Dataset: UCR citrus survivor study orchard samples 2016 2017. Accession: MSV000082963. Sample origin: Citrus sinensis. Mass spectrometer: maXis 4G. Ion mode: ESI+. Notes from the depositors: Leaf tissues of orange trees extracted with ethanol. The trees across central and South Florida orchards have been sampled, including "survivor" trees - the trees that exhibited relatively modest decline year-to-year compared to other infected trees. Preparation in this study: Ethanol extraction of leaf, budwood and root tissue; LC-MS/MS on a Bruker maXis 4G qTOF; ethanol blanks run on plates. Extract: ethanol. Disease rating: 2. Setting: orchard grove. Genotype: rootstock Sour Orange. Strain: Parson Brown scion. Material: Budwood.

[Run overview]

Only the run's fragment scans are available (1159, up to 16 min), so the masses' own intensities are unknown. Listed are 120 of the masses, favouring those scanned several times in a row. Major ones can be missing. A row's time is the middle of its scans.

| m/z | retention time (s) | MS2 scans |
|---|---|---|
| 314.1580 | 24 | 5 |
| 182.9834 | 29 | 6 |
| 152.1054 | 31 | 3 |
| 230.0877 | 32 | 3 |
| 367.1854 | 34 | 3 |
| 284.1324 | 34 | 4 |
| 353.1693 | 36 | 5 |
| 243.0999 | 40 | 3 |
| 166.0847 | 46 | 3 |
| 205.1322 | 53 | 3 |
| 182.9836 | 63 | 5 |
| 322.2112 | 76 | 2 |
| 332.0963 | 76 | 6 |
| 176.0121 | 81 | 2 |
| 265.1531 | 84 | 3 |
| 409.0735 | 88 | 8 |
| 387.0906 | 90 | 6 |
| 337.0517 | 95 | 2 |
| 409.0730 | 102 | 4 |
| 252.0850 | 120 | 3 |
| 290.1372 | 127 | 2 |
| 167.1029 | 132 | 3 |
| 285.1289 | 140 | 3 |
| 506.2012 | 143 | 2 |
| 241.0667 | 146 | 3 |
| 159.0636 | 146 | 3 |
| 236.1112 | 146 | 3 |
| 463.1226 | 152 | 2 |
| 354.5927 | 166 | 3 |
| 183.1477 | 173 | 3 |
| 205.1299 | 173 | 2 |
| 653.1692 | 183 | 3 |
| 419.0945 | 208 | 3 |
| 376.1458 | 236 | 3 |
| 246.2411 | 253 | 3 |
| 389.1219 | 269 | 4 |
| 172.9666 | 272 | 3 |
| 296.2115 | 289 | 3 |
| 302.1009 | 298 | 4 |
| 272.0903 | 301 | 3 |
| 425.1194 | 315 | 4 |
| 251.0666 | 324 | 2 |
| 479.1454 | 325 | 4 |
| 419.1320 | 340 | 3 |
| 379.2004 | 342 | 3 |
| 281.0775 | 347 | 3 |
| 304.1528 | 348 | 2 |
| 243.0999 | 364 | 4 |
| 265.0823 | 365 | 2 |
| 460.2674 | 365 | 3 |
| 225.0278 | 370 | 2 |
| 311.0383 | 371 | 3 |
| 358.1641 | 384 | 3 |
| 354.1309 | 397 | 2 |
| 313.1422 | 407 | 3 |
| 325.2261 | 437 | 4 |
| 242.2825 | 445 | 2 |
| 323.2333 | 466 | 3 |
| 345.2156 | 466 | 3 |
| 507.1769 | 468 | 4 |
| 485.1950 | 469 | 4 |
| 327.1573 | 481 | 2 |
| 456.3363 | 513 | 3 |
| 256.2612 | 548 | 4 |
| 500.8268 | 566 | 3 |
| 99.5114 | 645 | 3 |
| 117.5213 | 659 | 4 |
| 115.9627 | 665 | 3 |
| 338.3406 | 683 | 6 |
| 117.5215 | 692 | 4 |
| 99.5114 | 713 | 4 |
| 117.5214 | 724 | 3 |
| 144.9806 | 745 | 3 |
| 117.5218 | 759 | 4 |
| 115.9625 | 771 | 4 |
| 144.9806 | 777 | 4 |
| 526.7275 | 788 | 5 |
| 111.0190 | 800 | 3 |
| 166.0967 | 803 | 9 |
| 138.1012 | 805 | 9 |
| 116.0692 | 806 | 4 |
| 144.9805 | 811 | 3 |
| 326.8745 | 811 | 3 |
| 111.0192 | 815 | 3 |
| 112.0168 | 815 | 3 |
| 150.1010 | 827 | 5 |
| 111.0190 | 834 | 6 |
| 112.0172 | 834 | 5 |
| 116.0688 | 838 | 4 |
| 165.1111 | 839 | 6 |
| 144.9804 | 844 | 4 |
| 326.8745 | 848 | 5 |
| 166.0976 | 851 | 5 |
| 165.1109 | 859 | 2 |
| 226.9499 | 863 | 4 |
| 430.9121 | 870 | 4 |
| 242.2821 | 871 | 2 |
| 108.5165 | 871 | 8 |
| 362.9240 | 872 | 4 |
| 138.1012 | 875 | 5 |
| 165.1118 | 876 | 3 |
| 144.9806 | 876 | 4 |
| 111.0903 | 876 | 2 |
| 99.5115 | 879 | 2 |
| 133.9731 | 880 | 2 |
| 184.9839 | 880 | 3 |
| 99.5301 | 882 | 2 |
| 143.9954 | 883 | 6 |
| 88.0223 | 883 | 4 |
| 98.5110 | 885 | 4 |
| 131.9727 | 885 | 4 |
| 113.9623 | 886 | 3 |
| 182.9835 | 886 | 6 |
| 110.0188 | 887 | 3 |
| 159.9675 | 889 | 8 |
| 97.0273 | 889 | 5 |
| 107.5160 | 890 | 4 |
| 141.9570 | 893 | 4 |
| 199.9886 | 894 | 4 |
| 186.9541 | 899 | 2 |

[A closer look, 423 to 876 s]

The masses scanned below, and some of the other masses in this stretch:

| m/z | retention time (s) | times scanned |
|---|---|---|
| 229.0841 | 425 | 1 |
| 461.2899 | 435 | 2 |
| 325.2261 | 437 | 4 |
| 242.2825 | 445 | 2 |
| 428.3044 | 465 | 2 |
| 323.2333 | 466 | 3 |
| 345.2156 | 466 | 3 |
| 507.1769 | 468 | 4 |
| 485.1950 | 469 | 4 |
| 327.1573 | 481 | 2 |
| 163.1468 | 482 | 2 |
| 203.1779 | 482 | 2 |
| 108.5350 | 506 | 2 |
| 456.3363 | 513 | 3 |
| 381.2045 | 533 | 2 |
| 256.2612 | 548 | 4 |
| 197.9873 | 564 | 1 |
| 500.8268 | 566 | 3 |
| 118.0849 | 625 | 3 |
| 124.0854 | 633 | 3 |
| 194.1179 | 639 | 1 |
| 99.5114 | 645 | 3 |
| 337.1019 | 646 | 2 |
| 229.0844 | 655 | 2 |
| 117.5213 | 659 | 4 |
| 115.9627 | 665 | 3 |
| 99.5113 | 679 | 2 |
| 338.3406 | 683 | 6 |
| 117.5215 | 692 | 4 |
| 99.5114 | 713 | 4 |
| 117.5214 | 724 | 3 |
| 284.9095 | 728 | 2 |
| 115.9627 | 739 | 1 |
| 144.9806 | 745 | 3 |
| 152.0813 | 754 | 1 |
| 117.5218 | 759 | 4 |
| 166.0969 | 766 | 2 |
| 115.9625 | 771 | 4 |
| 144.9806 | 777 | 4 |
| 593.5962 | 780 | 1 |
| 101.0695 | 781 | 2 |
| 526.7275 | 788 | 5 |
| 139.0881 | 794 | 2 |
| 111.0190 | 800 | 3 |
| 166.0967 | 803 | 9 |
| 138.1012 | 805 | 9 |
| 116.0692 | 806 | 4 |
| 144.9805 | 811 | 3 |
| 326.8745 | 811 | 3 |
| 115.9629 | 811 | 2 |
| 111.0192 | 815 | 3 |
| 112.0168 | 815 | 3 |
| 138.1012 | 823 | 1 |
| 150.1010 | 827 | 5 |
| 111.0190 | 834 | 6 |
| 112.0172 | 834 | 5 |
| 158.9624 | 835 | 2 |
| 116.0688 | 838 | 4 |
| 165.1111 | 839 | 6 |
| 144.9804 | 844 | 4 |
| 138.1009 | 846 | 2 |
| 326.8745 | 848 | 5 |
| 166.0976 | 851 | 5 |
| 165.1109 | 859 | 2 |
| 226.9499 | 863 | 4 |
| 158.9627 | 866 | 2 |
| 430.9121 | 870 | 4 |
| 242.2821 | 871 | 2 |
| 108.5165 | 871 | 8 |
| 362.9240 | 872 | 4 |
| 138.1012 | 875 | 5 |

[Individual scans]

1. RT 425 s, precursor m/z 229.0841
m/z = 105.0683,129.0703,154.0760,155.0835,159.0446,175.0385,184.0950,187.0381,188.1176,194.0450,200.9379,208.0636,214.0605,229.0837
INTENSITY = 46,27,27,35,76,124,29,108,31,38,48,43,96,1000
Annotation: Likely formula C14H12O3 ([M+H]+, ion C14H13O3+). This scan alone may not settle the call.
Possible structures for C14H12O3 [M+H]+ (probability): Seselin, CC1(C)C=Cc2c(ccc3ccc(=O)oc23)O1 17% | Xanthyletin, CC1(C)C=Cc2cc3ccc(=O)oc3cc2O1 10% | none of these 73%
Annotated peaks: 129.0703 C10H9+ | 159.0446 C10H7O2+ (loss of C4H6O) | 175.0385 C10H7O3+ (loss of C4H6) | 187.0381 C11H7O3+ (loss of C3H6) | 229.0837 C14H13O3+ (precursor)

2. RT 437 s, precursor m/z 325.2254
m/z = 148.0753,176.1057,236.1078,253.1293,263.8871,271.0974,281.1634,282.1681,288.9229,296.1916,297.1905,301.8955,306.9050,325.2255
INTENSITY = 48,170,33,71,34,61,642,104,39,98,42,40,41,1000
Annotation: Best ion formula, uncertain: C21H29N2O+. Class: Benzene and substituted derivatives.
Annotated peaks: 148.0753 C9H10NO+ | 176.1057 C11H14NO+ | 281.1634 C18H21N2O+ (loss of C3H8) | 325.2255 C21H29N2O+ (precursor)

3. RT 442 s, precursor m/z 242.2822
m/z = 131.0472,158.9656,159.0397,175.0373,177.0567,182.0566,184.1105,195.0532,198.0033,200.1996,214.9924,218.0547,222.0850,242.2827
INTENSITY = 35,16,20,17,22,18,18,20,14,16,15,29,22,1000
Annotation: Best ion formula, uncertain: C16H36N+. This scan alone may not settle the call.

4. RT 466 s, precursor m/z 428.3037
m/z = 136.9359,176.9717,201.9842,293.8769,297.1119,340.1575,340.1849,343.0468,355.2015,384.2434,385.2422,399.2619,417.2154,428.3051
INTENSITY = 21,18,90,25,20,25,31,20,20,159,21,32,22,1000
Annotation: Best ion formula, uncertain: C29H38N3+. This scan alone may not settle the call.

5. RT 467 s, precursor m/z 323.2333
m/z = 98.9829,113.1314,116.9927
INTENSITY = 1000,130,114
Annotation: [M+H]+ of C16H35O4P; best candidate, uncertain: Bis(2-ethylhexyl) phosphate, CCCCC(CC)COP(=O)(O)OCC(CC)CCCC. Class: Organic phosphoric acids and derivatives.
Possible structures for C16H35O4P [M+H]+ (probability): Bis(2-ethylhexyl) phosphate, CCCCC(CC)COP(=O)(O)OCC(CC)CCCC 62% | none of these 38%
Annotated peaks: 98.9829 H4O4P+ | 113.1314 C8H17+

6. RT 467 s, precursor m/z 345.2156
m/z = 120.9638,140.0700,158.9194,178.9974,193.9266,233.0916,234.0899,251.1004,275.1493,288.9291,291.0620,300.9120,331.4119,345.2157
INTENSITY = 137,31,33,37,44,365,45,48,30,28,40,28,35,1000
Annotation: Elutes with scan 5, and together they fit one molecule, C16H35O4P, as [M+H]+ there and [M+Na]+ here. [M+Na]+ of C16H35O4P; best candidate, uncertain: Bis(2-ethylhexyl) phosphate, CCCCC(CC)COP(=O)(O)OCC(CC)CCCC.
Possible structures for C16H35O4P [M+Na]+ (probability): Bis(2-ethylhexyl) phosphate, CCCCC(CC)COP(=O)(O)OCC(CC)CCCC 58% | none of these 42%
Annotated peaks: 233.0916 C8H19NaO4P+ | 345.2157 C16H35NaO4P+ (precursor)

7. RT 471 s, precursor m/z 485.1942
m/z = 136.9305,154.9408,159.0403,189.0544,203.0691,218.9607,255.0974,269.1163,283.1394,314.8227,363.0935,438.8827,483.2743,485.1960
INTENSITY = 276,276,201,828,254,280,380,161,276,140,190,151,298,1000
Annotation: Best ion formula, uncertain: C30H29O6+. This scan alone may not settle the call. Some main peaks are unassigned, so the spectrum may be mixed.

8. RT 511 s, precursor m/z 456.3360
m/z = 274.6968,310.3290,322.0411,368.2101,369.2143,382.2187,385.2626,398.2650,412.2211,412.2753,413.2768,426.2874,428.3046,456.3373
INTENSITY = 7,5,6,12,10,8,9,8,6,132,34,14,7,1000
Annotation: [M]+ of C31H42N3; best candidate, uncertain: ethyl violet, CCN(CC)c1ccc(C(=C2C=CC(=[N+](CC)CC)C=C2)c2ccc(N(CC)CC)cc2)cc1. This scan alone may not settle the call.
Possible structures for C31H42N3 [M]+ (probability): ethyl violet, CCN(CC)c1ccc(C(=C2C=CC(=[N+](CC)CC)C=C2)c2ccc(N(CC)CC)cc2)cc1 68% | none of these 32%
Annotated peaks: 385.2626 C27H33N2+ (loss of C4H9N) | 412.2753 C28H34N3+ (loss of C3H8) | 426.2874 C29H36N3+ (loss of C2H6) | 428.3046 C29H38N3+ (loss of C2H4) | 456.3373 C31H42N3+ (precursor)

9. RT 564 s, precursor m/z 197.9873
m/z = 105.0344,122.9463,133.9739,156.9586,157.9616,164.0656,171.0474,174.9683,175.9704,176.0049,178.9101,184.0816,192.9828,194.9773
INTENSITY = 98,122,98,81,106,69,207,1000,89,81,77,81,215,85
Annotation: Likely inorganic or metal-containing ion. This scan alone may not settle the call.

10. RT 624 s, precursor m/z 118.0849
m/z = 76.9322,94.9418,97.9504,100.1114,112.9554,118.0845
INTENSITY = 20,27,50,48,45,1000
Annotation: Likely inorganic or metal-containing ion. This scan alone may not settle the call.

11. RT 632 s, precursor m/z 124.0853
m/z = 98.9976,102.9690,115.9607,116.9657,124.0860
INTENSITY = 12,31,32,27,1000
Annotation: Likely inorganic or metal-containing ion. This scan alone may not settle the call.

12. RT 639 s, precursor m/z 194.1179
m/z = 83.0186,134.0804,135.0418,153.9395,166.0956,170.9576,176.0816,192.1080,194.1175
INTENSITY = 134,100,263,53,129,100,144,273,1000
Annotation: Best ion formula, uncertain: C11H16NO2+.

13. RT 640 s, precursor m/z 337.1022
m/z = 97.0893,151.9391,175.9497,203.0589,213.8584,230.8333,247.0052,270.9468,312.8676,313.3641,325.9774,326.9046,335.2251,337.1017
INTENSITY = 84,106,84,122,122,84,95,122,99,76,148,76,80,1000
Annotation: Best ion formula, uncertain: C18H18NaO5+. This scan alone may not settle the call.

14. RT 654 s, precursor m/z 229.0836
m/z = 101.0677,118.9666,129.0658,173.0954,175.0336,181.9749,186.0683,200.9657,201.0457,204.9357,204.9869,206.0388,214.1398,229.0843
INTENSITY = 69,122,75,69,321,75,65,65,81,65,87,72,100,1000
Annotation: The ion is C14H13O3+. This scan alone may not settle the call.

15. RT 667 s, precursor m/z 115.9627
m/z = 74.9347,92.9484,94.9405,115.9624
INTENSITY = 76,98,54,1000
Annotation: Likely inorganic or metal-containing ion.

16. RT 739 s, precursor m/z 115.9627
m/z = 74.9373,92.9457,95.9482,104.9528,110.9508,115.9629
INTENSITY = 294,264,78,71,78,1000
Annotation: Likely inorganic or metal-containing ion.

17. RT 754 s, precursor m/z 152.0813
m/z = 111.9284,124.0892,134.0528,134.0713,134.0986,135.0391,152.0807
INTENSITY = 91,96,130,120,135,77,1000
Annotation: Best ion formula, uncertain: C7H10N3O+. This scan alone may not settle the call.

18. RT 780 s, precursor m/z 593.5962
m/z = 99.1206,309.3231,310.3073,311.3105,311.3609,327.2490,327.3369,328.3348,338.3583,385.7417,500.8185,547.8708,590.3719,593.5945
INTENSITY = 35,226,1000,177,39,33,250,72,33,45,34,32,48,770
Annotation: Best ion formula, uncertain: C38H77N2O2+. The call may need more than this one scan.
Possible structures for C38H76N2O2 [M+H]+ (probability): CCCCCCCCCCCCCCCCCC(=O)NCCNC(=O)CCCCCCCCCCCCCCCCC 39% | none of these 61%
Annotated peaks: 310.3073 C20H40NO+ | 327.3369 C20H43N2O+ | 593.5945 C38H77N2O2+ (precursor)

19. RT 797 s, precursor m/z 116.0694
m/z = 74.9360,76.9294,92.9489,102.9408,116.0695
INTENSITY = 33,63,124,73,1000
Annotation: Best ion formula, uncertain: C5H10NO2+. This scan alone may not settle the call.

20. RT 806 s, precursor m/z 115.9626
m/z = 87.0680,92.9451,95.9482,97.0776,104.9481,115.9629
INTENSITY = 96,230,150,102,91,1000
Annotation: Likely inorganic or metal-containing ion. This scan alone may not settle the call.

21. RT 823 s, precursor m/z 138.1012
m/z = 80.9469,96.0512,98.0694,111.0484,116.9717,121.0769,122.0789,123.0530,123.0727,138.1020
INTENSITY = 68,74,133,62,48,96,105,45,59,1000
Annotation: Best ion formula, uncertain: C7H12N3+. This scan alone may not settle the call.

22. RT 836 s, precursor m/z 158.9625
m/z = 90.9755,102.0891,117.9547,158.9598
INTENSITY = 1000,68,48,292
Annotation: Likely salt cluster ion.

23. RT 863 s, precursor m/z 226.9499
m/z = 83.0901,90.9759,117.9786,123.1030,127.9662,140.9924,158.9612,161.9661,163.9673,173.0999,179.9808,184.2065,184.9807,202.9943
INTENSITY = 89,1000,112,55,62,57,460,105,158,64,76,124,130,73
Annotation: Likely salt cluster ion. This scan alone may not settle the call.

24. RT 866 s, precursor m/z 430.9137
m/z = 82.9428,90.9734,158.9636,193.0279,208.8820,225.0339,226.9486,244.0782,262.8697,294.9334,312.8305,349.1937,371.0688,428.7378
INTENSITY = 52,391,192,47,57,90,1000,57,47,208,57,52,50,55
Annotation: Likely salt cluster ion.

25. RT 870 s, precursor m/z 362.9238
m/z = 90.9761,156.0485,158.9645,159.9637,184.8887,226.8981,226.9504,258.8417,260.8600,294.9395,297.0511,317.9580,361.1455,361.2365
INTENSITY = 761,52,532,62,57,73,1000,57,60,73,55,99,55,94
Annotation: Likely salt cluster ion.

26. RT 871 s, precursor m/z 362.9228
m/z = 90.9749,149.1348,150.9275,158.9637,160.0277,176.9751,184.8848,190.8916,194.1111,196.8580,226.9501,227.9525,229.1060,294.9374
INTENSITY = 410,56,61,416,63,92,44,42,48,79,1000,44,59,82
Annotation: Likely salt cluster ion.

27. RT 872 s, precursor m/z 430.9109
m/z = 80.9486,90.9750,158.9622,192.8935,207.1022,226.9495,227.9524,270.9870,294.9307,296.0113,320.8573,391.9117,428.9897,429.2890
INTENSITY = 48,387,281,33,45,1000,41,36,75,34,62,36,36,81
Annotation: Likely salt cluster ion.

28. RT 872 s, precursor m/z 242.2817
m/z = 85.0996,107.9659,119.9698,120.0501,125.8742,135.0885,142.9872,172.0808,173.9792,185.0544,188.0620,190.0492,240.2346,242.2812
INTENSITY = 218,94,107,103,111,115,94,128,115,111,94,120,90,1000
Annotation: Small ions: 85.0996 C6H13+. No formula scored well. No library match.

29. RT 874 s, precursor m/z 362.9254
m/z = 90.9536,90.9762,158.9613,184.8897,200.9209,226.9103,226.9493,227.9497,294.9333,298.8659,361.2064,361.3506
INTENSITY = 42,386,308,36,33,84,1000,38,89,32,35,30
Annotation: Likely salt cluster ion.

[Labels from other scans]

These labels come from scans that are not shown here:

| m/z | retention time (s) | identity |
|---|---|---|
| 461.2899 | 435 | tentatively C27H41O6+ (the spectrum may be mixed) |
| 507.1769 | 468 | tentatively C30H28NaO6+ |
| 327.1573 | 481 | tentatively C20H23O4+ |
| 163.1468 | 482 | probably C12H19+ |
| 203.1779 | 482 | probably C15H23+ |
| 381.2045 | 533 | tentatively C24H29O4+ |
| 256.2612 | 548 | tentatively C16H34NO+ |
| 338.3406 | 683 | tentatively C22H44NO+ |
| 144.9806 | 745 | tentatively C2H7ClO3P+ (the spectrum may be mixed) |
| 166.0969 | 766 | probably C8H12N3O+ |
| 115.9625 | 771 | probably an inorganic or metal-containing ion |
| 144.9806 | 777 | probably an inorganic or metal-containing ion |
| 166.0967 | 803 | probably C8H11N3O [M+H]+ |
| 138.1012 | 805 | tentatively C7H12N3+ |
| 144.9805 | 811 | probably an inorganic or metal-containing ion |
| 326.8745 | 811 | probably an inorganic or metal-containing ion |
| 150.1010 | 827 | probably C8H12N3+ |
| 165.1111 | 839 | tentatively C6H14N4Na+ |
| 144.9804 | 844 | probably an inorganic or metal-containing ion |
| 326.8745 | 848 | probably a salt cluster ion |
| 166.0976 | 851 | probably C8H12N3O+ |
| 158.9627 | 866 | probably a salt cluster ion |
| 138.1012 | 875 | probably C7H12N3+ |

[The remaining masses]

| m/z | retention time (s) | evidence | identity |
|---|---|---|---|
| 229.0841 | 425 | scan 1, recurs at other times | probably C14H12O3 [M+H]+ (perhaps background, or a peak's tail) |
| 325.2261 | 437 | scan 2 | tentatively C21H29N2O+ |
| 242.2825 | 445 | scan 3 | tentatively C16H36N+ |
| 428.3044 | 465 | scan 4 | tentatively C29H38N3+ |
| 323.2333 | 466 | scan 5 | tentatively Bis(2-ethylhexyl) phosphate, C16H35O4P [M+H]+, usually a lab contaminant |
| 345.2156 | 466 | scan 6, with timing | probably [M+Na]+ of the molecule that gives 323.2333 (tentatively Bis(2-ethylhexyl) phosphate), usually a lab contaminant |
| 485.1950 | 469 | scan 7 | tentatively C30H29O6+ (the spectrum may be mixed) |
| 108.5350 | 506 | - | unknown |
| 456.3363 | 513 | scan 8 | tentatively ethyl violet, C31H42N3 [M]+, usually a lab contaminant |
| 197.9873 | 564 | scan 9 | probably an inorganic or metal-containing ion |
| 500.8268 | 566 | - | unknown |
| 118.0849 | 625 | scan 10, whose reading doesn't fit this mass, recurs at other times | unknown (perhaps background, or a peak's tail) |
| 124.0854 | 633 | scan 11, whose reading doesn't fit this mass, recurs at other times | unknown (perhaps background, or a peak's tail) |
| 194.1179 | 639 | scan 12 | tentatively C11H16NO2+ |
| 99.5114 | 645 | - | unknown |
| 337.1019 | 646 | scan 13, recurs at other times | tentatively C18H18NaO5+ (perhaps background, or a peak's tail) |
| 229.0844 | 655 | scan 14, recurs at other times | probably C14H13O3+ (perhaps background, or a peak's tail) |
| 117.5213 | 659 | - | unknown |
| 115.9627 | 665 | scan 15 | probably an inorganic or metal-containing ion |
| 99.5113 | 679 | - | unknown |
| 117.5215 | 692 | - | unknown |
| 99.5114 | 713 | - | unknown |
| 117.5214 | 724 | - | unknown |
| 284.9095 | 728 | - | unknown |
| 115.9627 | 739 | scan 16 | probably an inorganic or metal-containing ion |
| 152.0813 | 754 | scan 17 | tentatively C7H10N3O+ |
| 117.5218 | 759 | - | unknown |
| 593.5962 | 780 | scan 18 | tentatively C38H77N2O2+ |
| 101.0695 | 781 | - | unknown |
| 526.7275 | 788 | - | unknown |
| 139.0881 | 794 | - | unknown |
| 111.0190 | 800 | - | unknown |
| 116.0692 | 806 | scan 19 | tentatively C5H10NO2+ |
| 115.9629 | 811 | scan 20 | probably an inorganic or metal-containing ion |
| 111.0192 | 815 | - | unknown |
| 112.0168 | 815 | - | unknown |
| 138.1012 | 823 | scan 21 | tentatively C7H12N3+ |
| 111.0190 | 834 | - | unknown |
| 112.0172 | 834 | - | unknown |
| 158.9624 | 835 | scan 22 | probably a salt cluster ion |
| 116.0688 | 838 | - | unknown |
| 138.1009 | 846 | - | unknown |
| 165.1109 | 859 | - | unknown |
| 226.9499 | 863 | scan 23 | probably a salt cluster ion |
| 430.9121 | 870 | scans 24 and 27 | probably a salt cluster ion |
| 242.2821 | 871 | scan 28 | unknown |
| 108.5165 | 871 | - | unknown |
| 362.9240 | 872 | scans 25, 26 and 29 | probably a salt cluster ion |

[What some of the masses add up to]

- At 466 s, 2 masses probably come from one molecule, tentatively Bis(2-ethylhexyl) phosphate (C16H35O4P), usually a lab contaminant: 323.2333 [M+H]+ and 345.2156 [M+Na]+.